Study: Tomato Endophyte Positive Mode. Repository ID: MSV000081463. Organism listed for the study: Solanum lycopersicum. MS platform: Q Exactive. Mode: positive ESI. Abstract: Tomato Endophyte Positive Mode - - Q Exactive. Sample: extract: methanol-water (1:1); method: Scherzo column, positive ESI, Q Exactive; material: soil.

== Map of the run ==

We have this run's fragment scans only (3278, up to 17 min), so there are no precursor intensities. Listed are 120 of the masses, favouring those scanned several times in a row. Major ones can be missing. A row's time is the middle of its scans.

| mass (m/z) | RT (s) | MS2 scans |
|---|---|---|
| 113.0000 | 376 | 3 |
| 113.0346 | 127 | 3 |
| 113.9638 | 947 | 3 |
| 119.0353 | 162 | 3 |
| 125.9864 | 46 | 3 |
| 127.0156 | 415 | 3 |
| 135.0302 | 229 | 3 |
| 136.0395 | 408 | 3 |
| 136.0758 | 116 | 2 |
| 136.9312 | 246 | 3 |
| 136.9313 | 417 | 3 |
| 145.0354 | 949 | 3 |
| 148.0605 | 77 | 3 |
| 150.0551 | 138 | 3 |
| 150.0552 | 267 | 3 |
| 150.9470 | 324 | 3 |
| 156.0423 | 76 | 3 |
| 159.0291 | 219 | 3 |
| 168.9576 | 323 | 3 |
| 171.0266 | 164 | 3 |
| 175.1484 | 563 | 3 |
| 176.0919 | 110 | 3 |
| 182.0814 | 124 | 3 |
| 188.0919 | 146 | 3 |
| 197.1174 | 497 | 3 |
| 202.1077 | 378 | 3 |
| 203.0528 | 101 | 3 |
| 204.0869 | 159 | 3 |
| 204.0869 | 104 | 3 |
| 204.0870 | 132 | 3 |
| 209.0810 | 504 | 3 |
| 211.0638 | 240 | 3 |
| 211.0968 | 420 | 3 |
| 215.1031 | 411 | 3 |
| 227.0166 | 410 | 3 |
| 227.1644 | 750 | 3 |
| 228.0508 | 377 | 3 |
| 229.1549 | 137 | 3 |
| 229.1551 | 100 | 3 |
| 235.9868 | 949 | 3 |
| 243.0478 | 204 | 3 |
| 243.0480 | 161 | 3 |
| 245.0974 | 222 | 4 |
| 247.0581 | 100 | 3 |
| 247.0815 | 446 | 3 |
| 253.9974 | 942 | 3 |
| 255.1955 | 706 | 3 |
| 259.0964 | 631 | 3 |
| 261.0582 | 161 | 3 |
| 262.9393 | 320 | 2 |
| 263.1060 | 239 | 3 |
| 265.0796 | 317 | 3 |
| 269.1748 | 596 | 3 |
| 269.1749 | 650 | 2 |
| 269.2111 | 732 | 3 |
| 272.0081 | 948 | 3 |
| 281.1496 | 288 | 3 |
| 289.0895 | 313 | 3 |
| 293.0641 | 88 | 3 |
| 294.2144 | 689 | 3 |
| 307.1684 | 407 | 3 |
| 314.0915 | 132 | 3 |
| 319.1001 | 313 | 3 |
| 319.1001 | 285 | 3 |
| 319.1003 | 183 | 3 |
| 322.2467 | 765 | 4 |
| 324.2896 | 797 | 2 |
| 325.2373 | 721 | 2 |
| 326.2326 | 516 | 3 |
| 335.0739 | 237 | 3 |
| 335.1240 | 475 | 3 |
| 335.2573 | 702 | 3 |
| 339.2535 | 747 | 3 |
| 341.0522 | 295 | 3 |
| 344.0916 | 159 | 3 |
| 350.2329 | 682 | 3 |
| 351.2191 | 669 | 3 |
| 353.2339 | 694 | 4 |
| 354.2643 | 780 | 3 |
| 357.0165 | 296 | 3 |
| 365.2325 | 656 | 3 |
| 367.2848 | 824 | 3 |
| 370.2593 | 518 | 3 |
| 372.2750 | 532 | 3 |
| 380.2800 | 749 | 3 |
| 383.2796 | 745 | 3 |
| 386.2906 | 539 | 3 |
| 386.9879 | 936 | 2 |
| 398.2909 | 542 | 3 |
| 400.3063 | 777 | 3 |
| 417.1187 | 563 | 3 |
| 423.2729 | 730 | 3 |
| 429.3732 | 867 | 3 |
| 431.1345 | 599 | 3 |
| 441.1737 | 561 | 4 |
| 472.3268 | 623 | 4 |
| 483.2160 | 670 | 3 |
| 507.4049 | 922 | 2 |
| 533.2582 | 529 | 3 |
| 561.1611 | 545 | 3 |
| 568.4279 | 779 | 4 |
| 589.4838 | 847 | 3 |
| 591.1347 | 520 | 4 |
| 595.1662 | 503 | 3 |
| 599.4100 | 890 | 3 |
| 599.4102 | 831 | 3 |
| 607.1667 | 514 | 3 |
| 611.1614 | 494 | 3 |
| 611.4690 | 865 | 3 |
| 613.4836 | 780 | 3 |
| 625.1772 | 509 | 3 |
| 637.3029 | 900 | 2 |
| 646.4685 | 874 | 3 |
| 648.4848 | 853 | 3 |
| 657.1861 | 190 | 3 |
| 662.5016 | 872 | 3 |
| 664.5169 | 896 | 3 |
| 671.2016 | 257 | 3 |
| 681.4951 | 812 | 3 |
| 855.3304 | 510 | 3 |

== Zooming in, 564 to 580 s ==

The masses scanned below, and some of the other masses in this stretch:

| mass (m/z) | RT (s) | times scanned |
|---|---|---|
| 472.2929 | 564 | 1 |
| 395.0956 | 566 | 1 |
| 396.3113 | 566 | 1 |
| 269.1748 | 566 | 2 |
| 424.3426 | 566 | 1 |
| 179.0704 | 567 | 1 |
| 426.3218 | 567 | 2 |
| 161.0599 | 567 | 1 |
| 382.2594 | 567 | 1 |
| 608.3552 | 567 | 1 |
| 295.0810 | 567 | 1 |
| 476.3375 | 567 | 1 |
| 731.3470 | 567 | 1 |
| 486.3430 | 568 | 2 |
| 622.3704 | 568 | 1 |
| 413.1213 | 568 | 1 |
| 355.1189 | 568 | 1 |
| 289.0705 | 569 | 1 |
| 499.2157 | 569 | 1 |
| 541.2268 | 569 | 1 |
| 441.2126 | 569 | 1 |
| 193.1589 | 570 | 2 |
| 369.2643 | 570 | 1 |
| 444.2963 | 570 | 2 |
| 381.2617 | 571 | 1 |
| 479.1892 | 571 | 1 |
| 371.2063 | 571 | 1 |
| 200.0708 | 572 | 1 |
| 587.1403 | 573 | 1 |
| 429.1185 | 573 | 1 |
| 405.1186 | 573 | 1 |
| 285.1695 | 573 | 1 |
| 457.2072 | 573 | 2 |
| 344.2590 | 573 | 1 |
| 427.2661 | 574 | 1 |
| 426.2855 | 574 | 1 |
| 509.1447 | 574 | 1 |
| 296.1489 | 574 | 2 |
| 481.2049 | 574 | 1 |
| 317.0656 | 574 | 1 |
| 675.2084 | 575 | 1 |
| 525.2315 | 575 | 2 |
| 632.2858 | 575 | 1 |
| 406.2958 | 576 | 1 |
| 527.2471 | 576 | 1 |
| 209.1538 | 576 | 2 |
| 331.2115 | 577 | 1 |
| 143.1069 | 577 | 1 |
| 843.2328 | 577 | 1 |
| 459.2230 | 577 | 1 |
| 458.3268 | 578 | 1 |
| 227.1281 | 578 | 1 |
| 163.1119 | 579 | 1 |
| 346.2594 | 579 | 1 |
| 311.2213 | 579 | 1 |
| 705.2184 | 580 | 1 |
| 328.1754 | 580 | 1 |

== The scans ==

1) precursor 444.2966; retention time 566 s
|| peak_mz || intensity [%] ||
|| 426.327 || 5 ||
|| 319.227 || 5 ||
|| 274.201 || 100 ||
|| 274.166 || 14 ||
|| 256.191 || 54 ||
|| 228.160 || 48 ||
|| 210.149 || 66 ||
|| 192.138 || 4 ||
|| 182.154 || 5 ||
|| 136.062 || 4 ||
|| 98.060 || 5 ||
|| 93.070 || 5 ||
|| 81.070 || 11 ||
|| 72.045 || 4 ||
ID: Likely formula C23H41NO7 ([M+H]+, ion C23H42NO7+). A better scan would help confirm this.
Assigned peaks:
72.045 C3H6NO+
81.070 C6H9+
93.070 C7H9+
98.060 C5H8NO+
182.154 C11H20NO+
192.138 C12H18NO+
210.149 C12H20NO2+
228.160 C12H22NO3+
256.191 C14H26NO3+
274.166 C13H24NO5+
274.201 C14H28NO4+
319.227 C20H31O3+

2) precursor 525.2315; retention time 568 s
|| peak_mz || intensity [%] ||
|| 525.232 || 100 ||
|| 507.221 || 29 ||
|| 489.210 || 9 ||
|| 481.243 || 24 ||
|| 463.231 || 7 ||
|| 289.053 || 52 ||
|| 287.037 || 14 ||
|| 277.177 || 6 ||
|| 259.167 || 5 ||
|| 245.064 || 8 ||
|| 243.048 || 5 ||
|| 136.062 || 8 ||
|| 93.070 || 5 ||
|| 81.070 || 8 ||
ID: Ion formula probably C24H38NaO11+. The call may need more than this one scan.
Assigned peaks:
81.070 C6H9+
93.070 C7H9+
243.048 C8H12NaO7+
245.064 C8H14NaO7+
259.167 C15H24NaO2+
277.177 C15H26NaO3+
287.037 C9H12NaO9+
289.053 C9H14NaO9+
463.231 C23H36NaO8+
481.243 C23H38NaO9+
507.221 C24H36NaO10+
525.232 C24H38NaO11+ (precursor)

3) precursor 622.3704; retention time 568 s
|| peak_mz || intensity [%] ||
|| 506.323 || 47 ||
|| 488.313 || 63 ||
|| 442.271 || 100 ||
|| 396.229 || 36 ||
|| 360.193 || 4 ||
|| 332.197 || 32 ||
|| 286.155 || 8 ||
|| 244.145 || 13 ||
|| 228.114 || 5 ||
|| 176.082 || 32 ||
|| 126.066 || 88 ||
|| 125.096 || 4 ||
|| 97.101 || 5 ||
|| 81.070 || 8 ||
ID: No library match. Candidate ion formulas, none certain: C32H52N3O9+ 0.34. Fragments with one fitting formula: 126.066 C5H8N3O+, 97.101 C7H13+, 81.070 C6H9+.

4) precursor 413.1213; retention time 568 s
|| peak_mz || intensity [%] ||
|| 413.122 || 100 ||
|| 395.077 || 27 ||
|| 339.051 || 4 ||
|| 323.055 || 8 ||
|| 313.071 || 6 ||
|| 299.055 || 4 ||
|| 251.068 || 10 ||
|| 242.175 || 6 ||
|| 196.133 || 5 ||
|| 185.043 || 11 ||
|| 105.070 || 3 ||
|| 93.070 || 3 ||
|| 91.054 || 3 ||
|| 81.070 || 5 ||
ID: The ion is C20H22NaO8+.

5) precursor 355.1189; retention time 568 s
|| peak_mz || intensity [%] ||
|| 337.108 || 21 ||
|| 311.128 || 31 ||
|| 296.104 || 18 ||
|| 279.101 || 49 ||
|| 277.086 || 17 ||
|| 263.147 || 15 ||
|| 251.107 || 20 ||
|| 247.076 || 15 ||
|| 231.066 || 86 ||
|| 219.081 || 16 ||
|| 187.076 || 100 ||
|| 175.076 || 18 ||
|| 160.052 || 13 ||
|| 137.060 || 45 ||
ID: The ion is C20H19O6+.
Assigned peaks:
137.060 C8H9O2+
160.052 C10H8O2+•
175.076 C11H11O2+
187.076 C12H11O2+
219.081 C16H11O+
231.066 C13H11O4+
247.076 C17H11O2+
251.107 C17H15O2+
277.086 C18H13O3+
279.101 C18H15O3+
296.104 C18H16O4+•
311.128 C19H19O4+
337.108 C20H17O5+

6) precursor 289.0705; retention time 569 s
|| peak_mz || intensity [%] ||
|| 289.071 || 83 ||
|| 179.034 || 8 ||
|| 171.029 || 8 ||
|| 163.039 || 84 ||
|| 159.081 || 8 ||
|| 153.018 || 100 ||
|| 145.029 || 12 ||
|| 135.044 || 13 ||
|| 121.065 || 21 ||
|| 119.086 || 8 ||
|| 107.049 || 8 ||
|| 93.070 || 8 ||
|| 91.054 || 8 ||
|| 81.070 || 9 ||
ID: Likely formula C15H12O6 ([M+H]+, ion C15H13O6+).
Assigned peaks:
91.054 C7H7+
93.070 C7H9+
107.049 C7H7O+
121.065 C8H9O+
135.044 C8H7O2+
145.029 C9H5O2+
153.018 C7H5O4+
159.081 C11H11O+
163.039 C9H7O3+
171.029 C7H7O5+
179.034 C9H7O4+
289.071 C15H13O6+ (precursor)
Chance of each structure for C15H12O6 [M+H]+:
Eriodictyol, O=C1CC(c2ccc(O)c(O)c2)Oc2cc(O)cc(O)c21 (0.08)
2',3,4,4',6'-pentahydroxychalcone, O=C(C=Cc1ccc(O)c(O)c1)c1c(O)cc(O)cc1O (0.05)
not listed (0.87)

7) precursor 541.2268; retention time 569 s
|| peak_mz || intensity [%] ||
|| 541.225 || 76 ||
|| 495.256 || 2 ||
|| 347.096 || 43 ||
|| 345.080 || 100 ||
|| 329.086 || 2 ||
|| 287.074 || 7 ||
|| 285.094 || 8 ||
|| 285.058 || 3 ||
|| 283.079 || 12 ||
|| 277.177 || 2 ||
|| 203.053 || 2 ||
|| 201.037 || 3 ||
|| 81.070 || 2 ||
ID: Ion formula probably C24H38NaO12+.
Assigned peaks:
283.079 C11H16NaO7+
285.094 C11H18NaO7+
287.074 C10H16NaO8+
345.080 C12H18NaO10+
347.096 C12H20NaO10+
541.225 C24H38NaO12+ (precursor)

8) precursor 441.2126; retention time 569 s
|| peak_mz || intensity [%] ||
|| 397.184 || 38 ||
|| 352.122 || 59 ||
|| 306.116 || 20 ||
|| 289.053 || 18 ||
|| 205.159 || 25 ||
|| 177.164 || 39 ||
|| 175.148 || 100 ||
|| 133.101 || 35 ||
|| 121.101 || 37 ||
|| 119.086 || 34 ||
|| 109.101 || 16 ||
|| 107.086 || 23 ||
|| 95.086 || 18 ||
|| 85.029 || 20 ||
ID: The ion is C22H33O9+.
Assigned peaks:
85.029 C4H5O2+
95.086 C7H11+
107.086 C8H11+
109.101 C8H13+
119.086 C9H11+
121.101 C9H13+
133.101 C10H13+
175.148 C13H19+
177.164 C13H21+
205.159 C14H21O+

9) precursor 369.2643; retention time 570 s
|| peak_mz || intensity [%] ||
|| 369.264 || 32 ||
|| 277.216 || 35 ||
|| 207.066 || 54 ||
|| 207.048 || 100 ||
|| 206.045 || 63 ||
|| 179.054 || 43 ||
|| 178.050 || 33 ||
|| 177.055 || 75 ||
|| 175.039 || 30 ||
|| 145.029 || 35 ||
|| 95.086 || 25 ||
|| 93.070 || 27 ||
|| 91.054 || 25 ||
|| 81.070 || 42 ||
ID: Ion formula probably C21H37O5+.
Assigned peaks:
81.070 C6H9+
91.054 C7H7+
93.070 C7H9+
95.086 C7H11+
145.029 C9H5O2+
177.055 C10H9O3+
277.216 C18H29O2+
369.264 C21H37O5+ (precursor)

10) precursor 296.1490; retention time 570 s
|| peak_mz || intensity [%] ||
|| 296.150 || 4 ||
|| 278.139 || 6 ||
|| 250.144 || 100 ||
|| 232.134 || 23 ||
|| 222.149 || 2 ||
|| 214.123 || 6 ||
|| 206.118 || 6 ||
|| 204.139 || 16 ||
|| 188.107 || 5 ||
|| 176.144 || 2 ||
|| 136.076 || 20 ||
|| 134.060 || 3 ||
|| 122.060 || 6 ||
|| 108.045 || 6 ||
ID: Likely formula C15H21NO5 ([M+H]+, ion C15H22NO5+).
Assigned peaks:
108.045 C6H6NO+
122.060 C7H8NO+
136.076 C8H10NO+
188.107 C12H14NO+
204.139 C13H18NO+
206.118 C12H16NO2+
214.123 C14H16NO+
232.134 C14H18NO2+
250.144 C14H20NO3+
278.139 C15H20NO4+
296.150 C15H22NO5+ (precursor)

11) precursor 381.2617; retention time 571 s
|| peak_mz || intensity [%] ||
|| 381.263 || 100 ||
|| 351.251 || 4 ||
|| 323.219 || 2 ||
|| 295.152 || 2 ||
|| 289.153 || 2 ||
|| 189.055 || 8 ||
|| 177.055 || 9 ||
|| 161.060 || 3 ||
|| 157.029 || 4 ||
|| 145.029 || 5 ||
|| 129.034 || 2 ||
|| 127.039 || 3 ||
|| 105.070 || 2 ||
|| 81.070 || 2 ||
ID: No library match. No formula scored well. Mass differences fit CH2O to 351.251. Fragments with one fitting formula: 127.039 C6H7O3+, 105.070 C8H9+, 81.070 C6H9+.

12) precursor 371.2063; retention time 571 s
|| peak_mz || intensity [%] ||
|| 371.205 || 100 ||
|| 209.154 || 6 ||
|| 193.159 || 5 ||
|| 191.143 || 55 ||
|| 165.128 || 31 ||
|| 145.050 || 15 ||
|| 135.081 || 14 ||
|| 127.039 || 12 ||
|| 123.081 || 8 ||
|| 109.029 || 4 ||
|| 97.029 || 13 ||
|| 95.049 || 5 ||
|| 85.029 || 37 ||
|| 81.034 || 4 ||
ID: The ion is C19H31O7+.
Assigned peaks:
81.034 C5H5O+
85.029 C4H5O2+
95.049 C6H7O+
97.029 C5H5O2+
109.029 C6H5O2+
123.081 C8H11O+
127.039 C6H7O3+
135.081 C9H11O+
145.050 C6H9O4+
165.128 C11H17O+
191.143 C13H19O+
193.159 C13H21O+
209.154 C13H21O2+
371.205 C19H31O7+ (precursor)

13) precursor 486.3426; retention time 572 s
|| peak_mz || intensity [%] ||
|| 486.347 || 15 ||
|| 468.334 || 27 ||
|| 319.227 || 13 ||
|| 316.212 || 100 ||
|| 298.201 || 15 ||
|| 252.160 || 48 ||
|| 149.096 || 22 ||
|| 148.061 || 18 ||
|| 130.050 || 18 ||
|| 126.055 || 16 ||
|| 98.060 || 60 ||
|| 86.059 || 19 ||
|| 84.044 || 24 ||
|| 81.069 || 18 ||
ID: The ion is C26H48NO7+.
Assigned peaks:
81.069 C6H9+
84.044 C4H6NO+
86.059 C4H8NO+
98.060 C5H8NO+
126.055 C6H8NO2+
130.050 C5H8NO3+
148.061 C5H10NO4+
149.096 C10H13O+
252.160 C14H22NO3+
298.201 C16H28NO4+
316.212 C16H30NO5+
468.334 C26H46NO6+
486.347 C26H48NO7+ (precursor)

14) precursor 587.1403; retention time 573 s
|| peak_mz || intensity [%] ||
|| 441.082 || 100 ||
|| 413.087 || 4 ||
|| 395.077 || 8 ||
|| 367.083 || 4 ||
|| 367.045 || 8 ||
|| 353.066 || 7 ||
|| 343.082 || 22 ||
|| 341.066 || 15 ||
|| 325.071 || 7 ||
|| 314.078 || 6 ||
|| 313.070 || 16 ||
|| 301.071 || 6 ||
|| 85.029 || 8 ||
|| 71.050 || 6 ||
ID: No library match. Candidate ion formulas, none certain: C28H27O14+ 0.89. The first would be C28H26O14 as [M+H]+. Under C28H27O14+: fragments: 441.082 C22H17O10+, 413.087 C21H17O9+, 395.077 C21H15O8+, 367.045 C19H11O8+, 353.066 C19H13O7+, 343.082 C18H15O7+, 341.066 C18H13O7+, 325.071 C18H13O6+, 313.070 C17H13O6+, 301.071 C16H13O6+, 85.029 C4H5O2+, 71.050 C4H7O+. Mass differences fit C6H10O4 to 441.082.

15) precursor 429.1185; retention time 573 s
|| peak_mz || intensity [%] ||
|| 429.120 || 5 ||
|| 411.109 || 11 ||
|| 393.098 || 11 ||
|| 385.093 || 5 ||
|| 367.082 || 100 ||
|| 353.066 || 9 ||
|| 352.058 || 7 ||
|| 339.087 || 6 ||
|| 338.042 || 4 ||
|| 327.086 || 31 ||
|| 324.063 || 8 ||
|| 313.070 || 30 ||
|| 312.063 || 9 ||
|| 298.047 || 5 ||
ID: Likely formula C22H20O9 ([M+H]+, ion C22H21O9+). Likely class: Flavonoids.
Assigned peaks:
313.070 C17H13O6+
327.086 C18H15O6+
339.087 C19H15O6+
353.066 C19H13O7+
367.082 C20H15O7+
385.093 C20H17O8+
393.098 C22H17O7+
411.109 C22H19O8+
429.120 C22H21O9+ (precursor)
Chance of each structure:
COc1cc(-c2cc(=O)c3c(O)c(C4CC(=O)C(O)C(C)O4)c(O)cc3o2)ccc1O as [M+H]+ (in silico) (0.07)
COc1cc(-c2cc(=O)c3c(O)c(C4OC(C)C(O)C(O)C4O)c(O)cc3o2)ccc1O as [M+H-H2O]+ (0.03)
not listed (0.90)

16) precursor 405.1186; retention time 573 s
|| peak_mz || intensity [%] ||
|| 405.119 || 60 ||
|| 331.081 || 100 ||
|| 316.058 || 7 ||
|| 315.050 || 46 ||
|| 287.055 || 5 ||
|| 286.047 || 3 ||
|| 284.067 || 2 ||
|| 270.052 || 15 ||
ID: Likely formula C20H20O9 ([M+H]+, ion C20H21O9+). Likely class: Flavonoids.
Assigned peaks:
270.052 C15H10O5+•
287.055 C15H11O6+
315.050 C16H11O7+
331.081 C17H15O7+
405.119 C20H21O9+ (precursor)

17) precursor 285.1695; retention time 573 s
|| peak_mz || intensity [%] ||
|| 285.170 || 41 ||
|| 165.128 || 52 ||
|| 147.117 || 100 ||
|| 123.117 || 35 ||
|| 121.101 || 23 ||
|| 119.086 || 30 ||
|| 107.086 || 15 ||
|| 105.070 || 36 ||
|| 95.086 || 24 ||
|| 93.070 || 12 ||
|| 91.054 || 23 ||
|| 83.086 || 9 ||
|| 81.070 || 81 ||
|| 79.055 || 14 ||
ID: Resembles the [M+H]+ spectrum of FA 12:2;O2 (m/z 229.1434); the precursor differs by +C3H4O. 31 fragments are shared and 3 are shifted. So [M+H]+ of C15H24O5.
Assigned peaks:
79.055 C6H7+
81.070 C6H9+
83.086 C6H11+
91.054 C7H7+
93.070 C7H9+
95.086 C7H11+
105.070 C8H9+
107.086 C8H11+
119.086 C9H11+
121.101 C9H13+
123.117 C9H15+
147.117 C11H15+
165.128 C11H17O+
285.170 C15H25O5+ (precursor)

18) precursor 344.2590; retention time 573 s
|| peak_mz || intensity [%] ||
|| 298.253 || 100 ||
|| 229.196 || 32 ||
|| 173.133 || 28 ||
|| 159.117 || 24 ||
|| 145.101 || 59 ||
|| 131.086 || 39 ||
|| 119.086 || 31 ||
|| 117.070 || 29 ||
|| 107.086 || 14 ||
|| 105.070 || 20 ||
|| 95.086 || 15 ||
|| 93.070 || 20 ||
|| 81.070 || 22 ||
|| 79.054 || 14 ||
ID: The ion is C22H34NO2+.
Assigned peaks:
79.054 C6H7+
81.070 C6H9+
93.070 C7H9+
95.086 C7H11+
105.070 C8H9+
107.086 C8H11+
117.070 C9H9+
119.086 C9H11+
131.086 C10H11+
145.101 C11H13+
159.117 C12H15+
173.133 C13H17+
229.196 C17H25+
298.253 C21H32N+

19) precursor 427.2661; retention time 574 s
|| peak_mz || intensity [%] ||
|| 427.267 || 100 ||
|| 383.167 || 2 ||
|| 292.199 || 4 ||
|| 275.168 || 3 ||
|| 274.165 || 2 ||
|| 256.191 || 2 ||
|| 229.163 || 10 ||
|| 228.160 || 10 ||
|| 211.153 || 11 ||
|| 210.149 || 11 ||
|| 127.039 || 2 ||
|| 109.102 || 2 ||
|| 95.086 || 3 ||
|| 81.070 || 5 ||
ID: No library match. No formula scored well. Fragments with one fitting formula: 127.039 C6H7O3+, 109.102 C8H13+, 95.086 C7H11+, 81.070 C6H9+.

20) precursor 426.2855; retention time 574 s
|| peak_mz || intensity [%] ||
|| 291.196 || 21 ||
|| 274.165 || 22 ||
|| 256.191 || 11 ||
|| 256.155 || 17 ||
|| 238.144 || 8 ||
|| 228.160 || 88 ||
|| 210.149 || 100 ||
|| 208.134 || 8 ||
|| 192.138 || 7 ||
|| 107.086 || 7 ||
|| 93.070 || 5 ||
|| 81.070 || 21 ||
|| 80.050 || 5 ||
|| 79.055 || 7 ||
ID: Elutes with scan 1, and together they fit one molecule, C23H41NO7, as [M+H]+ there and [M+H-H2O]+ here. That would make the ion C23H40NO6+.
Assigned peaks:
79.055 C6H7+
80.050 C5H6N+
81.070 C6H9+
93.070 C7H9+
107.086 C8H11+
192.138 C12H18NO+
208.134 C12H18NO2+
210.149 C12H20NO2+
228.160 C12H22NO3+
238.144 C13H20NO3+
256.155 C13H22NO4+
256.191 C14H26NO3+
274.165 C13H24NO5+
291.196 C18H27O3+

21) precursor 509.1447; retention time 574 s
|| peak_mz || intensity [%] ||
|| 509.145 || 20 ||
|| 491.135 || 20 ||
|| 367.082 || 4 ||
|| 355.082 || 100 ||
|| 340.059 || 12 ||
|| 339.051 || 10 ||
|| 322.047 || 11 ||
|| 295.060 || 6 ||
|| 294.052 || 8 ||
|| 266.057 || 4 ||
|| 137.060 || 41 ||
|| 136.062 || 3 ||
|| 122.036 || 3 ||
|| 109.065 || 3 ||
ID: The ion is C27H25O10+.
Assigned peaks:
137.060 C8H9O2+
295.060 C17H11O5+
322.047 C18H10O6+•
339.051 C18H11O7+
340.059 C18H12O7+•
355.082 C19H15O7+
491.135 C27H23O9+
509.145 C27H25O10+ (precursor)

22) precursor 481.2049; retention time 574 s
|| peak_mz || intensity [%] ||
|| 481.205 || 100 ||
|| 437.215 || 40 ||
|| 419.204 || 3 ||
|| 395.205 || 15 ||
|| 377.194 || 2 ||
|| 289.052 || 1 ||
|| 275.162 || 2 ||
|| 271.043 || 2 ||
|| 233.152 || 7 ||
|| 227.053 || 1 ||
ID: Likely formula C22H34O10 ([M+Na]+, ion C22H34NaO10+).
Assigned peaks:
233.152 C13H22NaO2+
271.043 C9H12NaO8+
275.162 C15H24NaO3+
377.194 C19H30NaO6+
395.205 C19H32NaO7+
419.204 C21H32NaO7+
437.215 C21H34NaO8+
481.205 C22H34NaO10+ (precursor)
Chance of each structure for C22H34O10 [M+Na]+:
CC1=CC(=O)CC(C)(C)C1CCC(C)OC1OC(COC(=O)CC(=O)O)C(O)C(O)C1O (0.35)
not listed (0.65)

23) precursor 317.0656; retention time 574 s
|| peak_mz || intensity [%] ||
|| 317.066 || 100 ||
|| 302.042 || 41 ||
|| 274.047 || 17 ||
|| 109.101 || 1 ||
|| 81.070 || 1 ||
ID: The ion is C16H13O7+.
Assigned peaks:
274.047 C14H10O6+•
302.042 C15H10O7+•
317.066 C16H13O7+ (precursor)

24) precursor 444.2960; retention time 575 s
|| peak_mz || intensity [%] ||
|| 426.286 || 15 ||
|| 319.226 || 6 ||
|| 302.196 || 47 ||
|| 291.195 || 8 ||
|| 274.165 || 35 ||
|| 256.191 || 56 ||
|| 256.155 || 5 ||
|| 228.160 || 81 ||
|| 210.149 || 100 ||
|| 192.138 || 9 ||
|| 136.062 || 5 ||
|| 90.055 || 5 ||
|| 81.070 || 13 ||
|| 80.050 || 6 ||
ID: Likely formula C23H41NO7 ([M+H]+, ion C23H42NO7+).
Assigned peaks:
80.050 C5H6N+
81.070 C6H9+
90.055 C3H8NO2+
192.138 C12H18NO+
210.149 C12H20NO2+
228.160 C12H22NO3+
256.155 C13H22NO4+
256.191 C14H26NO3+
274.165 C13H24NO5+
302.196 C15H28NO5+
319.226 C20H31O3+
426.286 C23H40NO6+

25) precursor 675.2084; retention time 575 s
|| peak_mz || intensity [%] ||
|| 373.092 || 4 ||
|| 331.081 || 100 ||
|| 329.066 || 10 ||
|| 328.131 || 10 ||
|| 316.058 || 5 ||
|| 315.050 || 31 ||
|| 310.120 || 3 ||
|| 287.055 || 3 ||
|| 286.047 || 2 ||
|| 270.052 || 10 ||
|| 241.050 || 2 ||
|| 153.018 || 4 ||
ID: Ion formula probably C36H35O13+.
Assigned peaks:
153.018 C7H5O4+
315.050 C16H11O7+
328.131 C19H20O5+•
329.066 C17H13O7+
331.081 C17H15O7+
373.092 C19H17O8+

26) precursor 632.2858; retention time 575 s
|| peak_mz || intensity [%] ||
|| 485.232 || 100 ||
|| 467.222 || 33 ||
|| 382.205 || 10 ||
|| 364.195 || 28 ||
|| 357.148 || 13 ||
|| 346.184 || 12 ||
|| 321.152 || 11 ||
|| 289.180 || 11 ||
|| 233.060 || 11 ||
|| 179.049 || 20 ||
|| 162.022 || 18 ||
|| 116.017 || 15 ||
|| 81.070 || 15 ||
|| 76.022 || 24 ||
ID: Likely formula C28H45N3O11S ([M+H]+, ion C28H46N3O11S+).
Assigned peaks:
76.022 C2H6NS+
81.070 C6H9+
116.017 C4H6NOS+
162.022 C5H8NO3S+
289.180 C18H25O3+
321.152 C18H25O3S+
357.148 C16H25N2O5S+
364.195 C20H30NO3S+
382.205 C20H32NO4S+
485.232 C23H37N2O7S+

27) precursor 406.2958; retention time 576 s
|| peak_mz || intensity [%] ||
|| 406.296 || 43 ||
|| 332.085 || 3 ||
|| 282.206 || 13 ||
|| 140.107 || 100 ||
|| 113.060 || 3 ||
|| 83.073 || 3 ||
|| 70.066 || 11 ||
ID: The ion is C24H40NO4+.
Assigned peaks:
70.066 C4H8N+
140.107 C8H14NO+
282.206 C16H28NO3+
406.296 C24H40NO4+ (precursor)

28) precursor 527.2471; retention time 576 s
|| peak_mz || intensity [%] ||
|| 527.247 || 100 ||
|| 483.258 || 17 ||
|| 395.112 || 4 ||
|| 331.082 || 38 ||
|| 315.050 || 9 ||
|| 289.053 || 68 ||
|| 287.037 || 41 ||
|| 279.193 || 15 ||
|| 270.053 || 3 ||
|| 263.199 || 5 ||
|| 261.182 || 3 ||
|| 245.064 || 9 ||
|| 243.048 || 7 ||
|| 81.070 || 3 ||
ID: Likely formula C24H40O11 ([M+Na]+, ion C24H40NaO11+).
Assigned peaks:
81.070 C6H9+
243.048 C8H12NaO7+
245.064 C8H14NaO7+
261.182 C15H26NaO2+
263.199 C15H28NaO2+
279.193 C15H28NaO3+
287.037 C9H12NaO9+
289.053 C9H14NaO9+
483.258 C23H40NaO9+
527.247 C24H40NaO11+ (precursor)

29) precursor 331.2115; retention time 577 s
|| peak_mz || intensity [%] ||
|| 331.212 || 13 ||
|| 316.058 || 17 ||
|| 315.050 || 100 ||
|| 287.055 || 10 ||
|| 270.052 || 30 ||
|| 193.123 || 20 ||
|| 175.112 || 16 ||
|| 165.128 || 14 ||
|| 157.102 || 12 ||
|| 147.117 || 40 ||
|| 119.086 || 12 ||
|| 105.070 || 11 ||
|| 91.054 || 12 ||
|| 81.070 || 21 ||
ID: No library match. No formula scored well. Fragments with one fitting formula: 165.128 C11H17O+, 119.086 C9H11+, 105.070 C8H9+, 91.054 C7H7+, 81.070 C6H9+.

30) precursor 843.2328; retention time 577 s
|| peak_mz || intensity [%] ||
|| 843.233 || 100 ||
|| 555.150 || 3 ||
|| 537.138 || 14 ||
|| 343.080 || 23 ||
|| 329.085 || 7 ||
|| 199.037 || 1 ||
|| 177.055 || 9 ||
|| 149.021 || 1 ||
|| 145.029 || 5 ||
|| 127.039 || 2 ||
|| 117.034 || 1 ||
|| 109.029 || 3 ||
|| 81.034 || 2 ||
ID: Smiglaside C (Not validated), COc1cc(C=CC(=O)OCC2OC(CO)(OC3OC(COC(C)=O)C(OC(C)=O)C(O)C3OC(C)=O)C(OC(=O)C=Cc3ccc(O)c(OC)c3)C2O)ccc1O or a close isomer (C38H44O20, [M+Na]+).
Assigned peaks:
81.034 C5H5O+
109.029 C6H5O2+
117.034 C8H5O+
127.039 C6H7O3+
145.029 C9H5O2+
149.021 C6H6NaO3+
177.055 C10H9O3+
199.037 C10H8NaO3+
329.085 C12H18NaO9+
343.080 C16H16NaO7+
843.233 C38H44NaO20+ (precursor)
Chance of each structure for C38H44O20 [M+Na]+:
Smiglaside C (Not validated), COc1cc(C=CC(=O)OCC2OC(CO)(OC3OC(COC(C)=O)C(OC(C)=O)C(O)C3OC(C)=O)C(OC(=O)C=Cc3ccc(O)c(OC)c3)C2O)ccc1O (0.41)
COc1cc(C=CC(=O)OCC2OC(COC(C)=O)(OC3OC(COC(C)=O)C(O)C(O)C3OC(C)=O)C(OC(=O)C=Cc3ccc(O)c(OC)c3)C2O)ccc1O (0.04)
not listed (0.55)

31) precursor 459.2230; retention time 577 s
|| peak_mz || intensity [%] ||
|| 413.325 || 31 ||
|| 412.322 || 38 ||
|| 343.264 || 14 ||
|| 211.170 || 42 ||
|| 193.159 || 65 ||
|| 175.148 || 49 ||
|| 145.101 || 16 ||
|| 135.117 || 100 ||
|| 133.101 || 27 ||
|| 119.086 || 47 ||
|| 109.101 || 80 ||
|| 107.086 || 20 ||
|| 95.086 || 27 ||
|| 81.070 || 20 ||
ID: Appears at about the same time as scan 22, and the two masses fit one molecule, C22H34O10, as [M+Na]+ there and [M+H]+ here. [M+H]+ of C22H34O10; a weak lead is CC1=CC(=O)CC(C)(C)C1CCC(C)OC1OC(COC(=O)CC(=O)O)C(O)C(O)C1O or something close to it. Likely class: Fatty Acyls.
Assigned peaks:
81.070 C6H9+
95.086 C7H11+
107.086 C8H11+
109.101 C8H13+
119.086 C9H11+
133.101 C10H13+
135.117 C10H15+
145.101 C11H13+
175.148 C13H19+
193.159 C13H21O+
211.170 C13H23O2+
Chance of each structure for C22H34O10 [M+H]+:
CC1=CC(=O)CC(C)(C)C1CCC(C)OC1OC(COC(=O)CC(=O)O)C(O)C(O)C1O (0.49)
not listed (0.51)

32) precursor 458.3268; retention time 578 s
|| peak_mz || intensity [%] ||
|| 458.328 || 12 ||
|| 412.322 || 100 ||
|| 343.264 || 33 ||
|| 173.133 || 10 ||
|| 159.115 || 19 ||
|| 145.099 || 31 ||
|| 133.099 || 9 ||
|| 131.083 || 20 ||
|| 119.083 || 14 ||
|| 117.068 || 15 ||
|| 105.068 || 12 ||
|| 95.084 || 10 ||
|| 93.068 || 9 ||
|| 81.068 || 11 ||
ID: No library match. No formula scored well. Mass differences fit CH2O2 to 412.322. Fragments with one fitting formula: 173.133 C13H17+.

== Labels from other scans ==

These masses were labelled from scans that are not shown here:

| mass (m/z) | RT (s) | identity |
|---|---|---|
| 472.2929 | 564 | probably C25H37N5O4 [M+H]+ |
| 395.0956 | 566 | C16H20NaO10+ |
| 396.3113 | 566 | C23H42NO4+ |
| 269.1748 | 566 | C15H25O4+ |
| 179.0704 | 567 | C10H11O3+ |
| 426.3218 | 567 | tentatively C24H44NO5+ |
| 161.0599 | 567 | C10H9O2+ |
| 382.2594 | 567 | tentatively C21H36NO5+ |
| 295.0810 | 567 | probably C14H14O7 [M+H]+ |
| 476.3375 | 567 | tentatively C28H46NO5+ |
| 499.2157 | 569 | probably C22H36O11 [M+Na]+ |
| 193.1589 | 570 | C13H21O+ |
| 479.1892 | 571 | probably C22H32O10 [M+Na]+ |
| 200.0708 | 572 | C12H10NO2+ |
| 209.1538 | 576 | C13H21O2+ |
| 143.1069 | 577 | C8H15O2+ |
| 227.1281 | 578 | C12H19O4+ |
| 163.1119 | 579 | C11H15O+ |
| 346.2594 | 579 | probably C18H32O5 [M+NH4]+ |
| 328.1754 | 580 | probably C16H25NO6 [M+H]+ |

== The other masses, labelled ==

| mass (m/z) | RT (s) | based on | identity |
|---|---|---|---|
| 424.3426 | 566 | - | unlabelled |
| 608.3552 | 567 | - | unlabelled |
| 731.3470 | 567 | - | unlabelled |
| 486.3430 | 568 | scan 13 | C26H48NO7+ |
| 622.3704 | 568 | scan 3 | unlabelled |
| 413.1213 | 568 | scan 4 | probably C20H22NaO8+ |
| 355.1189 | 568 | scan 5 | C20H19O6+ |
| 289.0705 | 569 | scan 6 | probably C15H12O6 [M+H]+ |
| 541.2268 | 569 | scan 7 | tentatively C24H38NaO12+ |
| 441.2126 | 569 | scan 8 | C22H33O9+ |
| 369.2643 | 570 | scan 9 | tentatively C21H37O5+ |
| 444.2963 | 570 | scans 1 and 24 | probably C23H41NO7 [M+H]+ |
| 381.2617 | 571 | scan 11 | unlabelled |
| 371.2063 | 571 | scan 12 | C19H31O7+ |
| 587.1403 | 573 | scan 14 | unlabelled |
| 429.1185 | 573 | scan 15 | probably C22H20O9 [M+H]+ |
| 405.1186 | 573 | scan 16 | probably C20H20O9 [M+H]+ |
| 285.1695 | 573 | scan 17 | probably C15H24O5 [M+H]+ |
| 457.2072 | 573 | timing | probably [M+H]+ of the molecule that gives 479.1892 (C22H32O10) |
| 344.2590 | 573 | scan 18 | C22H34NO2+ |
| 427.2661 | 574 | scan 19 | unlabelled |
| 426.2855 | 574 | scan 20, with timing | probably [M+H-H2O]+ of the molecule that gives 444.2963 (C23H41NO7) |
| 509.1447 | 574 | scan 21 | C27H25O10+ |
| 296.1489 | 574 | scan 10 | probably C15H21NO5 [M+H]+ |
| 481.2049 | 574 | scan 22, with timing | probably [M+Na]+ of the molecule that gives 459.2230 (C22H34O10) |
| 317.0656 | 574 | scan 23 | C16H13O7+ |
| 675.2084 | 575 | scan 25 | tentatively C36H35O13+ |
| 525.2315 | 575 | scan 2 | tentatively C24H38NaO11+ |
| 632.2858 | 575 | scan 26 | probably C28H45N3O11S [M+H]+ |
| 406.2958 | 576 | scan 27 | C24H40NO4+ |
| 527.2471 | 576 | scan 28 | probably C24H40O11 [M+Na]+ |
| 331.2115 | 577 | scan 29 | unlabelled |
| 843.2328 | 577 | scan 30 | Smiglaside C (Not validated) or an isomer, C38H44O20 [M+Na]+ |
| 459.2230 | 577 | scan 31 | tentatively CC1=CC(=O)CC(C)(C)C1CCC(C)OC1OC(COC(=O)CC(=O)O)C(O)C(O)C1O or an isomer, C22H34O10 [M+H]+ |
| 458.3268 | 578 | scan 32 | unlabelled |
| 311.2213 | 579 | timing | probably [M+H-H2O]+ of the molecule that gives 346.2594 (C18H32O5) |
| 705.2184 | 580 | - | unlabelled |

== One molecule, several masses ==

- At 570 s, 2 masses probably come from one molecule, C23H41NO7: 444.2963 [M+H]+ and 426.2855 [M+H-H2O]+.
- At 571 s, 2 masses probably come from one molecule, C22H32O10: 479.1892 [M+Na]+ and 457.2072 [M+H]+.
- At 577 s, 2 masses probably come from one molecule, tentatively CC1=CC(=O)CC(C)(C)C1CCC(C)OC1OC(COC(=O)CC(=O)O)C(O)C(O)C1O or an isomer (C22H34O10): 459.2230 [M+H]+ and 481.2049 [M+Na]+.
- At 579 s, 2 masses probably come from one molecule, C18H32O5: 346.2594 [M+NH4]+ and 311.2213 [M+H-H2O]+.